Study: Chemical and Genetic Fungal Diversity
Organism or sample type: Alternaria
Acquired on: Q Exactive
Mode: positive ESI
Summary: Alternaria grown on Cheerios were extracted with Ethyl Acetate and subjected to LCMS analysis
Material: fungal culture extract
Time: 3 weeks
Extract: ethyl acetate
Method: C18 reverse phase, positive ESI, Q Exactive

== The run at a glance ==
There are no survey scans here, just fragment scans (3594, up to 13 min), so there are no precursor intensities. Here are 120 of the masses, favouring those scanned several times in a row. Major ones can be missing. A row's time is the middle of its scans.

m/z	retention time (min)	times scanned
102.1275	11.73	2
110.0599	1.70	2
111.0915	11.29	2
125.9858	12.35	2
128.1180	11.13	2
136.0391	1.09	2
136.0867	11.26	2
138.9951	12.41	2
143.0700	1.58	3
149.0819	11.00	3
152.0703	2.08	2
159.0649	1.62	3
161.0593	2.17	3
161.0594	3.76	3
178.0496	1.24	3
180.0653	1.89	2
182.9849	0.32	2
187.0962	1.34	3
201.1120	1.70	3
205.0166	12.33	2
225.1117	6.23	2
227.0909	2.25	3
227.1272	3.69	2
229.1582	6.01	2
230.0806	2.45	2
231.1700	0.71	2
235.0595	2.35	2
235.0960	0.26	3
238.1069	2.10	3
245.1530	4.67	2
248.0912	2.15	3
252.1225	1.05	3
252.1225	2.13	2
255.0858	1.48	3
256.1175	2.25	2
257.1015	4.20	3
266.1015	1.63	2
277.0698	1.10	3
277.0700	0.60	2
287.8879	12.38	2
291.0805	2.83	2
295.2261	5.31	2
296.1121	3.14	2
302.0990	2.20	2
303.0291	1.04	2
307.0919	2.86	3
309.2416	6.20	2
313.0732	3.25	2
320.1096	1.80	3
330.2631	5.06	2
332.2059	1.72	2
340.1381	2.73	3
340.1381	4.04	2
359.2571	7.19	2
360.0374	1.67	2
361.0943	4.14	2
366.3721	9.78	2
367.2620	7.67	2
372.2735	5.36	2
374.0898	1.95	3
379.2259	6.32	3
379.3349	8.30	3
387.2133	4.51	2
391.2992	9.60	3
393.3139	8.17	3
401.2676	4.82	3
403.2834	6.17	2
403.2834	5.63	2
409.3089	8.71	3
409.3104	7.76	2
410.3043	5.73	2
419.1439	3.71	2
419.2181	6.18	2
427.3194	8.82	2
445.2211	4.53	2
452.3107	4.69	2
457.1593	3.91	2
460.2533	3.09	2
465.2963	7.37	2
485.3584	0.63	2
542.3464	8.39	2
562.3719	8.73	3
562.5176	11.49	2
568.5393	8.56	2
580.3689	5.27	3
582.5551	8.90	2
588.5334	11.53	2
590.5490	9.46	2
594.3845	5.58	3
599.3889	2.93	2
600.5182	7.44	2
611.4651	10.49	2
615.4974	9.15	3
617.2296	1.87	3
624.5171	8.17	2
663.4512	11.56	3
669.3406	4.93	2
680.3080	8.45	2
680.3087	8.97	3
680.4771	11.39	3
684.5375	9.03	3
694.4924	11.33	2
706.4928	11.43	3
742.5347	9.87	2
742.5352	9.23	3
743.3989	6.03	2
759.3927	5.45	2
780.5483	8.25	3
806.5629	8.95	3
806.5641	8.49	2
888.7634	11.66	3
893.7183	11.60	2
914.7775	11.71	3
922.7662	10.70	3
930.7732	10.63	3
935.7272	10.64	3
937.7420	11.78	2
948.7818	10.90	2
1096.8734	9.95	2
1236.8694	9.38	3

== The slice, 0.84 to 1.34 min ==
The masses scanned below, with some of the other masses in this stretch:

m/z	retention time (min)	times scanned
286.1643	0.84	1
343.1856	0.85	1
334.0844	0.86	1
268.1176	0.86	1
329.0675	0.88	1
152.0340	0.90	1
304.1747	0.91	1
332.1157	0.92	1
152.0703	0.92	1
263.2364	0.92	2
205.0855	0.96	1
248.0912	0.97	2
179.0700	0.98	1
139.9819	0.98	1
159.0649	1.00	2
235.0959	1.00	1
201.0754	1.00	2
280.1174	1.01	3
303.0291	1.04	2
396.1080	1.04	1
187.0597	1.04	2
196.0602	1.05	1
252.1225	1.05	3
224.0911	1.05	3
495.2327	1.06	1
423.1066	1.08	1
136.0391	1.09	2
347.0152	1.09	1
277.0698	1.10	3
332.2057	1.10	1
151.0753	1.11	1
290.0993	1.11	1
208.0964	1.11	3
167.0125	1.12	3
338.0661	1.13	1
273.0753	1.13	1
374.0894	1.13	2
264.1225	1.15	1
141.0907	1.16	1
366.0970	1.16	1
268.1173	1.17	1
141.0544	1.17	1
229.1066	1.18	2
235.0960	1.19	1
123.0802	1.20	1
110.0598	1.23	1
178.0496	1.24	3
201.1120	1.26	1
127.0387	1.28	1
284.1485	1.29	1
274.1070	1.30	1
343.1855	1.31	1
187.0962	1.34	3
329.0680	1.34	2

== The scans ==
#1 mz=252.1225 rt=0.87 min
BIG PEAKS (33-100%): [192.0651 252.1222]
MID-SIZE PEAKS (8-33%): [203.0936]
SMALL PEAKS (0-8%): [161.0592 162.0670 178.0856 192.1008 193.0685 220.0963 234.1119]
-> Ion formula C13H18NO4+; adduct and structure open. (p = 0.99).
Peaks:
  161.0592 = C10H9O2+ loss of C3H9NO2
  178.0856 = C10H12NO2+ loss of C3H6O2
  192.0651 = C10H10NO3+ loss of C3H8O
  192.1008 = C11H14NO2+ loss of C2H4O2
  203.0936 = C12H13NO2+•
  220.0963 = C12H14NO3+ loss of CH4O
  234.1119 = C13H16NO3+ loss of H2O
  252.1222 = C13H18NO4+ precursor

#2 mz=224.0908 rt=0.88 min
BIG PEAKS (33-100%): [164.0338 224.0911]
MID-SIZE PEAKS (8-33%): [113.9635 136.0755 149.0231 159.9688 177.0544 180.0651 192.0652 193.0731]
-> Ion formula C11H14NO4+; adduct and structure open. (p = 0.98).
Peaks:
  136.0755 = C8H10NO+ loss of C3H4O3
  149.0231 = C8H5O3+ loss of C3H9NO
  164.0338 = C8H6NO3+ loss of C3H8O
  177.0544 = C10H9O3+ loss of CH5NO
  180.0651 = C9H10NO3+ loss of C2H4O
  192.0652 = C10H10NO3+ loss of CH4O
  193.0731 = C10H11NO3+•
  224.0911 = C11H14NO4+ precursor

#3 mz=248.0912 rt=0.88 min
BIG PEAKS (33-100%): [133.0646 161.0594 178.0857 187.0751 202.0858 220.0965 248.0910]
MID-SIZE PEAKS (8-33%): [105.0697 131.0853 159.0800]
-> Ion formula C13H14NO4+; adduct and structure open. (p = 0.98).
Peaks:
  105.0697 = C8H9+
  131.0853 = C10H11+
  133.0646 = C9H9O+
  159.0800 = C11H11O+ loss of C2H3NO3
  161.0594 = C10H9O2+ loss of C3H5NO2
  178.0857 = C10H12NO2+ loss of C3H2O2
  187.0751 = C12H11O2+ loss of CH3NO2
  202.0858 = C12H12NO2+ loss of CH2O2
  220.0965 = C12H14NO3+ loss of CO
  248.0910 = C13H14NO4+ precursor

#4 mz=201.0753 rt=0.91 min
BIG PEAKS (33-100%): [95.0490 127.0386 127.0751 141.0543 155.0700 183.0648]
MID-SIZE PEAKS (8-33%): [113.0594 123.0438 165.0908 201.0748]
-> C9H13O5+; most likely C9H12O5 as [M+H]+. No structure assigned. (p = 0.84).
Peaks:
  95.0490 = C6H7O+
  113.0594 = C6H9O2+ loss of C3H4O3
  123.0438 = C7H7O2+ loss of C2H6O3
  127.0386 = C6H7O3+ loss of C3H6O2
  127.0751 = C7H11O2+ loss of C2H2O3
  141.0543 = C7H9O3+ loss of C2H4O2
  155.0700 = C8H11O3+ loss of CH2O2
  183.0648 = C9H11O4+ loss of H2O
  201.0748 = C9H13O5+ precursor

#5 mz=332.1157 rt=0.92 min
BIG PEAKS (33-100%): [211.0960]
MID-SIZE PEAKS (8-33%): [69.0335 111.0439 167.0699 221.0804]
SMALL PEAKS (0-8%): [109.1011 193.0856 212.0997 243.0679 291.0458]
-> Ion formula probably C14H22NO6S+. (p = 0.58). Likely class: Carboxylic acids and derivatives.
Peaks:
  69.0335 = C4H5O+
  109.1011 = C8H13+
  111.0439 = C6H7O2+
  167.0699 = C9H11O3+
  193.0856 = C11H13O3+
  211.0960 = C11H15O4+
  221.0804 = C12H13O4+
  243.0679 = C11H15O4S+ loss of C3H7NO2

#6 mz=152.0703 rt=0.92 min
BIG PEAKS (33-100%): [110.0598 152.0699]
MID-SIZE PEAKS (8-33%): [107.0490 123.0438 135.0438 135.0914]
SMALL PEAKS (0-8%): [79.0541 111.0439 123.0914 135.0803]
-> Ion formula C8H10NO2+; adduct and structure open. (p = 1.00).
Peaks:
  79.0541 = C6H7+ loss of C2H3NO2
  107.0490 = C7H7O+ loss of CH3NO
  110.0598 = C6H8NO+ loss of C2H2O
  111.0439 = C6H7O2+ loss of C2H3N
  123.0438 = C7H7O2+ loss of CH3N
  135.0438 = C8H7O2+ loss of NH3
  152.0699 = C8H10NO2+ precursor

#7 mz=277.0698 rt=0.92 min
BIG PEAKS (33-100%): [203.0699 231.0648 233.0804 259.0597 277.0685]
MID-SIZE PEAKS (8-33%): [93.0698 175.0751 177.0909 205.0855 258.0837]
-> C14H13O6+; most likely C14H12O6 as [M+H]+. No structure assigned. (p = 0.95).
Peaks:
  93.0698 = C7H9+
  175.0751 = C11H11O2+
  177.0909 = C11H13O2+ loss of C3O4
  203.0699 = C12H11O3+ loss of C2H2O3
  205.0855 = C12H13O3+ loss of C2O3
  231.0648 = C13H11O4+ loss of CH2O2
  233.0804 = C13H13O4+ loss of CO2
  259.0597 = C14H11O5+ loss of H2O
  277.0685 = C14H13O6+ precursor

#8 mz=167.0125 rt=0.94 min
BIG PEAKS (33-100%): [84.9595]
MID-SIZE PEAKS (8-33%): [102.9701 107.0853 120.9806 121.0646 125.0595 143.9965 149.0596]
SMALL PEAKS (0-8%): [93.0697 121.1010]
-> Reads as calcium adduct ion (CaC5H7N2O2+). A better scan would help confirm this. (p = 0.87)

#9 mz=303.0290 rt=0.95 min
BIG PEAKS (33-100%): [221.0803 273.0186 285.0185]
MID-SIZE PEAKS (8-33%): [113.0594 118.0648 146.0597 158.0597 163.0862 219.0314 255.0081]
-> C12H13Cl2N2O3+; most likely C12H12Cl2N2O3 as [M+H]+. No structure assigned. (p = 0.90).
Peaks:
  113.0594 = C6H9O2+
  118.0648 = C8H8N+
  146.0597 = C9H8NO+
  158.0597 = C10H8NO+
  163.0862 = C9H11N2O+
  219.0314 = C11H8ClN2O+
  255.0081 = C11H9Cl2N2O+ loss of CH4O2
  273.0186 = C11H11Cl2N2O2+ loss of CH2O
  285.0185 = C12H11Cl2N2O2+ loss of H2O

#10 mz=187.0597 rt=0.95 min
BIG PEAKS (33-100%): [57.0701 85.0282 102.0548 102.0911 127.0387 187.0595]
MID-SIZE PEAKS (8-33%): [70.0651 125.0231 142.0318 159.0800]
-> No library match. Formula: undetermined. Mass differences fit C2H4O2 to 127.0387. By mass alone: 127.0387 C6H7O3+, 125.0231 C6H5O3+, 85.0282 C4H5O2+, 57.0701 C4H9+.

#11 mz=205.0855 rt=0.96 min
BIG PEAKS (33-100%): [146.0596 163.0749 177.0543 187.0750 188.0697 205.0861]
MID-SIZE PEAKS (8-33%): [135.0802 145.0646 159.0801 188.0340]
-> Ion formula C12H13O3+; adduct and structure open. (p = 1.00).
Peaks:
  135.0802 = C9H11O+ loss of C3H2O2
  145.0646 = C10H9O+ loss of C2H4O2
  159.0801 = C11H11O+ loss of CH2O2
  163.0749 = C10H11O2+ loss of C2H2O
  177.0543 = C10H9O3+ loss of C2H4
  187.0750 = C12H11O2+ loss of H2O
  205.0861 = C12H13O3+ precursor

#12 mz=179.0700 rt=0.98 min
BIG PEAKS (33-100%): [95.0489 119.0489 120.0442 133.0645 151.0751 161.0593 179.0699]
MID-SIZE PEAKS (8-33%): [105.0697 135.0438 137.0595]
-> C10H11O3+; most likely C10H10O3 as [M+H]+. No structure assigned. (p = 0.87).
Peaks:
  95.0489 = C6H7O+ loss of C4H4O2
  105.0697 = C8H9+ loss of C2H2O3
  119.0489 = C8H7O+ loss of C2H4O2
  133.0645 = C9H9O+ loss of CH2O2
  135.0438 = C8H7O2+ loss of C2H4O
  137.0595 = C8H9O2+ loss of C2H2O
  151.0751 = C9H11O2+ loss of CO
  161.0593 = C10H9O2+ loss of H2O
  179.0699 = C10H11O3+ precursor

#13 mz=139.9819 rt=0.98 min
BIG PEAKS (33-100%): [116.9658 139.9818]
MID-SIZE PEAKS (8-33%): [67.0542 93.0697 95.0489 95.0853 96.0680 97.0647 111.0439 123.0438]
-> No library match. Formula: undetermined.

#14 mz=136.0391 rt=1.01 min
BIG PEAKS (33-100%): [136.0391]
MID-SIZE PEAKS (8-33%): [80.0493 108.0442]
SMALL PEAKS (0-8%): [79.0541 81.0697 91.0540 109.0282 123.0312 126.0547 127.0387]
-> Ion formula C7H6NO2+; adduct and structure open. May be an in-source fragment. (p = 0.98).
Peaks:
  80.0493 = C5H6N+ loss of C2O2
  108.0442 = C6H6NO+ loss of CO
  109.0282 = C6H5O2+ loss of HCN
  123.0312 = C6H5NO2+•
  136.0391 = C7H6NO2+ precursor

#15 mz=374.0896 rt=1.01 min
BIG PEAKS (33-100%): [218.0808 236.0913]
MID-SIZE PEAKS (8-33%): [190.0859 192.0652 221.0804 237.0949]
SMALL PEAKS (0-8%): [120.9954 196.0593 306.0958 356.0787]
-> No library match. Tentative formulas, best first: C15H20NO8S+ 0.64. Top candidate: [M+H]+ of C15H19NO8S. Under C15H20NO8S+: assigned ions: 356.0787 C15H18NO7S+, 306.0958 C15H16NO6+, 236.0913 C12H14NO4+, 221.0804 C12H13O4+, 218.0808 C12H12NO3+, 192.0652 C10H10NO3+, 190.0859 C11H12NO2+.

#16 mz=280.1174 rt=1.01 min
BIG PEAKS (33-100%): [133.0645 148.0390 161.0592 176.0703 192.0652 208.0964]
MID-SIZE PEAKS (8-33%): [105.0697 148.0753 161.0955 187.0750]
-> Ion formula C14H18NO5+; adduct and structure open. (p = 0.99).
Peaks:
  105.0697 = C8H9+
  133.0645 = C9H9O+
  148.0390 = C8H6NO2+
  148.0753 = C9H10NO+
  161.0592 = C10H9O2+
  161.0955 = C11H13O+
  176.0703 = C10H10NO2+
  187.0750 = C12H11O2+ loss of C2H7NO3
  192.0652 = C10H10NO3+ loss of C4H8O2
  208.0964 = C11H14NO3+ loss of C3H4O2

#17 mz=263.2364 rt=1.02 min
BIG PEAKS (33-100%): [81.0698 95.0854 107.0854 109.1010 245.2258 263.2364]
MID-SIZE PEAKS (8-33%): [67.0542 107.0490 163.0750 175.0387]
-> Ion formula C18H31O+; adduct and structure open. (p = 1.00).
Peaks:
  67.0542 = C5H7+
  81.0698 = C6H9+
  95.0854 = C7H11+
  107.0490 = C7H7O+
  107.0854 = C8H11+
  109.1010 = C8H13+
  245.2258 = C18H29+ loss of H2O
  263.2364 = C18H31O+ precursor

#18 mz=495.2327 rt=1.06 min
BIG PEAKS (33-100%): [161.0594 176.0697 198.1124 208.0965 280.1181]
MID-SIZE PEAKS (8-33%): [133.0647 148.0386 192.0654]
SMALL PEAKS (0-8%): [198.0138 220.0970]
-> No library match. Tentative formulas, best first: C24H35N2O9+ 0.63. Under C24H35N2O9+: fragment formulas: 280.1181 C14H18NO5+, 220.0970 C12H14NO3+, 208.0965 C11H14NO3+, 198.1124 C10H16NO3+, 192.0654 C10H10NO3+, 176.0697 C10H10NO2+, 161.0594 C10H9O2+, 148.0386 C8H6NO2+, 133.0647 C9H9O+.

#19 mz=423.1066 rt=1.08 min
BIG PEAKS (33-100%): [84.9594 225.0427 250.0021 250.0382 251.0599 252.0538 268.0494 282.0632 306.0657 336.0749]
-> Reads as metal adduct ion. (p = 0.58)

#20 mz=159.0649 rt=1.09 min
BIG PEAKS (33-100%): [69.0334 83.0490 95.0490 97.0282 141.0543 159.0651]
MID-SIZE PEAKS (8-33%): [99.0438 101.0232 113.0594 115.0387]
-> Ion formula C7H11O4+; adduct and structure open. (p = 1.00).
Peaks:
  69.0334 = C4H5O+ loss of C3H6O3
  83.0490 = C5H7O+ loss of C2H4O3
  95.0490 = C6H7O+ loss of CH2O2 + H2O
  97.0282 = C5H5O2+ loss of C2H6O2
  99.0438 = C5H7O2+ loss of C2H4O2
  101.0232 = C4H5O3+ loss of C3H6O
  113.0594 = C6H9O2+ loss of CH2O2
  115.0387 = C5H7O3+ loss of C2H4O
  141.0543 = C7H9O3+ loss of H2O
  159.0651 = C7H11O4+ precursor

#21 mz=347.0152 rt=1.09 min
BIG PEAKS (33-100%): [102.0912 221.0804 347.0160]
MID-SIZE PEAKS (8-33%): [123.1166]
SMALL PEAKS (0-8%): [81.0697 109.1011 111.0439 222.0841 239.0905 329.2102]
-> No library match. Formula: undetermined. By mass alone: 123.1166 C9H15+, 102.0912 C5H12NO+.

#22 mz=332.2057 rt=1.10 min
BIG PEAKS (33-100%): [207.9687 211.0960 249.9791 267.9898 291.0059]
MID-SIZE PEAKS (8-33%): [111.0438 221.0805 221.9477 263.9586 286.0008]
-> Ion formula C16H30NO6+; adduct and structure open. A better scan would help confirm this. Some main peaks are unassigned, so the spectrum may be mixed.

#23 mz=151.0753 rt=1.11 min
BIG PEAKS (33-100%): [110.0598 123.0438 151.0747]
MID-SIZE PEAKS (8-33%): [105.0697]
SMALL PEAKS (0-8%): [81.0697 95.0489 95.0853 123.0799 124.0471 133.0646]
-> Ion formula C9H11O2+; adduct and structure open.

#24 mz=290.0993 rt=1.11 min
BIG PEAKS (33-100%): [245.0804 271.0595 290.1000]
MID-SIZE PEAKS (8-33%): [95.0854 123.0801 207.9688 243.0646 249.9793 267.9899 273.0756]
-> Ion formula probably C13H17NNaO5+. This ion alone may not settle the call.

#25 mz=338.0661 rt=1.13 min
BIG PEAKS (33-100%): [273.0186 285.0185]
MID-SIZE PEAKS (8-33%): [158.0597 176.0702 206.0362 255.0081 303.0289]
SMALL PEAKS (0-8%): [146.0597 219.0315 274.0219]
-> C12H18Cl2N3O4+; most likely C12H14Cl2N2O4 as [M+NH4]+. No structure assigned. (p = 0.86). Likely class: Benzene and substituted derivatives.
Ranked candidates for C12H14Cl2N2O4 [M+NH4]+:
  NC(=O)c1ccc(C(O)C(CO)NC(=O)C(Cl)Cl)cc1 (18%)
  O=CNc1ccc(C(O)C(CO)NC(=O)C(Cl)Cl)cc1 (in silico) (12%)
  none of these (70%)
Peaks:
  146.0597 = C9H8NO+
  158.0597 = C10H8NO+
  176.0702 = C10H10NO2+
  206.0362 = C11H9ClNO+
  219.0315 = C11H8ClN2O+
  255.0081 = C11H9Cl2N2O+
  273.0186 = C11H11Cl2N2O2+
  285.0185 = C12H11Cl2N2O2+ loss of 2 H2O + NH3
  303.0289 = C12H13Cl2N2O3+ loss of H2O + NH3

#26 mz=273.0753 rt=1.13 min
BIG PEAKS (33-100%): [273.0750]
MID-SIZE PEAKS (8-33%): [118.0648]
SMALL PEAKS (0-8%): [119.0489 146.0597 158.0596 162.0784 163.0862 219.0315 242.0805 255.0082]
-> Reads as calcium adduct ion (CaC9H17N2O5+). (p = 0.50)

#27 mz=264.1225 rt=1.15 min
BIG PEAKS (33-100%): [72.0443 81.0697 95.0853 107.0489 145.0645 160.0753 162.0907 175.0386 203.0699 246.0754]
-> Ion formula probably C14H18NO4+. (p = 0.78).
Peaks:
  72.0443 = C3H6NO+
  81.0697 = C6H9+
  95.0853 = C7H11+
  107.0489 = C7H7O+
  145.0645 = C10H9O+
  160.0753 = C10H10NO+
  162.0907 = C10H12NO+
  175.0386 = C10H7O3+ loss of C4H11NO
  203.0699 = C12H11O3+ loss of C2H7NO

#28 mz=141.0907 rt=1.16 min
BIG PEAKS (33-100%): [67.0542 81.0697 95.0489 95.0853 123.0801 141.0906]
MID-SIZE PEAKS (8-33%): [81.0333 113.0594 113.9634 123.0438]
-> Ion formula C8H13O2+; adduct and structure open. (p = 1.00).
Peaks:
  67.0542 = C5H7+ loss of C3H6O2
  81.0333 = C5H5O+ loss of C3H8O
  81.0697 = C6H9+ loss of C2H4O2
  95.0489 = C6H7O+ loss of C2H6O
  95.0853 = C7H11+ loss of CH2O2
  113.0594 = C6H9O2+ loss of C2H4
  123.0801 = C8H11O+ loss of H2O
  141.0906 = C8H13O2+ precursor

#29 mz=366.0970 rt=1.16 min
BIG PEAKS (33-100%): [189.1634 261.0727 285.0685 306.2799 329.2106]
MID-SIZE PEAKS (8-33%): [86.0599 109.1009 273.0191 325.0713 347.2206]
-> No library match. Formula: undetermined. By mass alone: 109.1009 C8H13+, 86.0599 C4H8NO+.

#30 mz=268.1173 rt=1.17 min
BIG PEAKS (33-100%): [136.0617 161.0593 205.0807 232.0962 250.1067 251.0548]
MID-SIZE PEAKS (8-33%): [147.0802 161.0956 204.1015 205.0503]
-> Ion formula C13H18NO5+; adduct and structure open. (p = 0.96).
Peaks:
  147.0802 = C10H11O+
  161.0593 = C10H9O2+
  161.0956 = C11H13O+
  204.1015 = C12H14NO2+ loss of CH2O2 + H2O
  232.0962 = C13H14NO3+ loss of 2 H2O
  250.1067 = C13H16NO4+ loss of H2O

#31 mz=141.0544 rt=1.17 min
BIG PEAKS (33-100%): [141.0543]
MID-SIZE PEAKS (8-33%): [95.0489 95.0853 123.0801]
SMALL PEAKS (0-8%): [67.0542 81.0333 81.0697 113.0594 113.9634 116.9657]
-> C7H9O3+; most likely C7H8O3 as [M+H]+. No structure assigned. (p = 0.91).
Ranked candidates for C7H8O3 [M+H]+:
  Ethyl maltol, CCc1occc(=O)c1O (7%)
  2-Methoxyhydroquinone, COc1cc(O)ccc1O (4%)
  2-methoxyresorcinol, COc1c(O)cccc1O (4%)
  4-methoxybenzene-1,3-diol, COc1ccc(O)cc1O (3%)
  none of these (82%)
Peaks:
  67.0542 = C5H7+ loss of C2H2O3
  81.0333 = C5H5O+ loss of C2H4O2
  95.0489 = C6H7O+ loss of CH2O2
  113.0594 = C6H9O2+ loss of CO
  141.0543 = C7H9O3+ precursor

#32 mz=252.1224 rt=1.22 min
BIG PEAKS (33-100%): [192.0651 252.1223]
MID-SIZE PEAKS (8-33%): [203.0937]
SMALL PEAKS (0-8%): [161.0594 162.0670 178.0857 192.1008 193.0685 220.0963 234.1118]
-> Ion formula C13H18NO4+; adduct and structure open. (p = 0.99).
Peaks:
  161.0594 = C10H9O2+ loss of C3H9NO2
  178.0857 = C10H12NO2+ loss of C3H6O2
  192.0651 = C10H10NO3+ loss of C3H8O
  192.1008 = C11H14NO2+ loss of C2H4O2
  203.0937 = C12H13NO2+•
  220.0963 = C12H14NO3+ loss of CH4O
  234.1118 = C13H16NO3+ loss of H2O
  252.1223 = C13H18NO4+ precursor

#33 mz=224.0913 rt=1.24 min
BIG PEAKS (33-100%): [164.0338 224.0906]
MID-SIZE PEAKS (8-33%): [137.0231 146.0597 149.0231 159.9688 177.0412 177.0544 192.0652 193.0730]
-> Ion formula C11H14NO4+; adduct and structure open. (p = 0.98).
Peaks:
  137.0231 = C7H5O3+ loss of C4H9NO
  146.0597 = C9H8NO+ loss of C2H6O3
  149.0231 = C8H5O3+ loss of C3H9NO
  164.0338 = C8H6NO3+ loss of C3H8O
  177.0412 = C9H7NO3+•
  177.0544 = C10H9O3+ loss of CH5NO
  192.0652 = C10H10NO3+ loss of CH4O
  193.0730 = C10H11NO3+•
  224.0906 = C11H14NO4+ precursor

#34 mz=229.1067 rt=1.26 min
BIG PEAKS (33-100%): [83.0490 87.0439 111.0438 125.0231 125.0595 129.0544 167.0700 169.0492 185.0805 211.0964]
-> Ion formula C11H17O5+; adduct and structure open. (p = 0.97).
Peaks:
  83.0490 = C5H7O+
  87.0439 = C4H7O2+
  111.0438 = C6H7O2+
  125.0231 = C6H5O3+
  125.0595 = C7H9O2+
  129.0544 = C6H9O3+
  167.0700 = C9H11O3+ loss of C2H6O2
  169.0492 = C8H9O4+ loss of C3H8O
  185.0805 = C9H13O4+ loss of C2H4O
  211.0964 = C11H15O4+ loss of H2O

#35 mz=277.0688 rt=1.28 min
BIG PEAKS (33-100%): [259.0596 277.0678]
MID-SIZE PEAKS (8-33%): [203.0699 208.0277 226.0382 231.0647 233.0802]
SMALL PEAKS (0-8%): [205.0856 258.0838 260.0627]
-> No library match. Formula: undetermined. Mass differences fit CO2 to 233.0802.

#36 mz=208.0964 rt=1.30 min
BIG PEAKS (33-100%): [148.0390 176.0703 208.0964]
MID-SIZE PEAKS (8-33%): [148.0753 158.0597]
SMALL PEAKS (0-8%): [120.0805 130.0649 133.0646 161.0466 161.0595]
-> Ion formula C11H14NO3+; adduct and structure open. (p = 1.00).
Peaks:
  120.0805 = C8H10N+ loss of C3H4O3
  130.0649 = C9H8N+ loss of C2H6O3
  133.0646 = C9H9O+ loss of C2H5NO2
  148.0390 = C8H6NO2+ loss of C3H8O
  148.0753 = C9H10NO+ loss of C2H4O2
  158.0597 = C10H8NO+
  161.0595 = C10H9O2+ loss of CH5NO
  176.0703 = C10H10NO2+ loss of CH4O
  208.0964 = C11H14NO3+ precursor

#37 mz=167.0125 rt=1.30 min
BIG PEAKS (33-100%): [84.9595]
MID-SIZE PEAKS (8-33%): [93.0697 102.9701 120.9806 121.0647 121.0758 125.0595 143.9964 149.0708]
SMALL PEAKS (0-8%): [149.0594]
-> Reads as calcium adduct ion (CaC5H7N2O2+). A better scan would help confirm this. (p = 0.82)

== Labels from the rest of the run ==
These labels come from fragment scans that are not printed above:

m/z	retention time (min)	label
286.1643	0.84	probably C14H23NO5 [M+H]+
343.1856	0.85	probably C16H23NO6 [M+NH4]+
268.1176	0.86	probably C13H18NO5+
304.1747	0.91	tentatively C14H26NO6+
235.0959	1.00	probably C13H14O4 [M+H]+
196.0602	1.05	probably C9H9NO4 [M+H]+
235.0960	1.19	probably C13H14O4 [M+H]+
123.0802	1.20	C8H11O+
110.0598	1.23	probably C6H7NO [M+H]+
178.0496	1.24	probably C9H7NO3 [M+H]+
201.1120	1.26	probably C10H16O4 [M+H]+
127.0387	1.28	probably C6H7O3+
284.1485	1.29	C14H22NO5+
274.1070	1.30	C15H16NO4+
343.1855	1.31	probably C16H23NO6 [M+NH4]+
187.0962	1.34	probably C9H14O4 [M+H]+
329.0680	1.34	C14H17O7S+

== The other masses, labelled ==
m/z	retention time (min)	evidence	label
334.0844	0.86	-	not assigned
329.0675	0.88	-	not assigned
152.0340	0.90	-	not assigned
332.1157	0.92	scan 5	tentatively C14H22NO6S+
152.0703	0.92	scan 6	C8H10NO2+
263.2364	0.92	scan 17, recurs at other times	C18H31O+ (perhaps background, or a peak's tail)
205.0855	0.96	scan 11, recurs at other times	C12H13O3+ (perhaps background, or a peak's tail)
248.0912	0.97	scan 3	C13H14NO4+
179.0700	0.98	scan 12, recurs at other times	probably C10H10O3 [M+H]+ (perhaps background, or a peak's tail)
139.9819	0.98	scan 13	not assigned
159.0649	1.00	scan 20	C7H11O4+
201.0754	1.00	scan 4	probably C9H12O5 [M+H]+
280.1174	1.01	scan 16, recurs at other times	C14H18NO5+ (perhaps background, or a peak's tail)
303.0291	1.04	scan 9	probably C12H12Cl2N2O3 [M+H]+
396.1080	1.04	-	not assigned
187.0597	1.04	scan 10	not assigned
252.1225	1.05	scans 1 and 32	C13H18NO4+
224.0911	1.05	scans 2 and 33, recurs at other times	C11H14NO4+ (perhaps background, or a peak's tail)
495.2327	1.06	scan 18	not assigned
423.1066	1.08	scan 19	probably a metal adduct ion
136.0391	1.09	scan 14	C7H6NO2+
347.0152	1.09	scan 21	not assigned
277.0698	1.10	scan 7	probably C14H12O6 [M+H]+
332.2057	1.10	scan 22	probably C16H30NO6+ (the spectrum may be mixed)
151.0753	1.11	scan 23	probably C9H11O2+
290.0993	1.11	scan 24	tentatively C13H17NNaO5+
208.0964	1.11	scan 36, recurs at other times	C11H14NO3+ (perhaps background, or a peak's tail)
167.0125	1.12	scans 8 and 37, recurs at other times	probably a calcium adduct ion (perhaps background, or a peak's tail)
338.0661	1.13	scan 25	probably C12H14Cl2N2O4 [M+NH4]+
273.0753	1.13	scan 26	probably a calcium adduct ion
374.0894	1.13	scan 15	not assigned
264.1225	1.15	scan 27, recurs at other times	tentatively C14H18NO4+ (perhaps background, or a peak's tail)
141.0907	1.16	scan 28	C8H13O2+
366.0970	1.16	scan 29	not assigned
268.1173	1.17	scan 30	C13H18NO5+
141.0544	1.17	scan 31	probably C7H8O3 [M+H]+
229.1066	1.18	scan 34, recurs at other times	C11H17O5+ (perhaps background, or a peak's tail)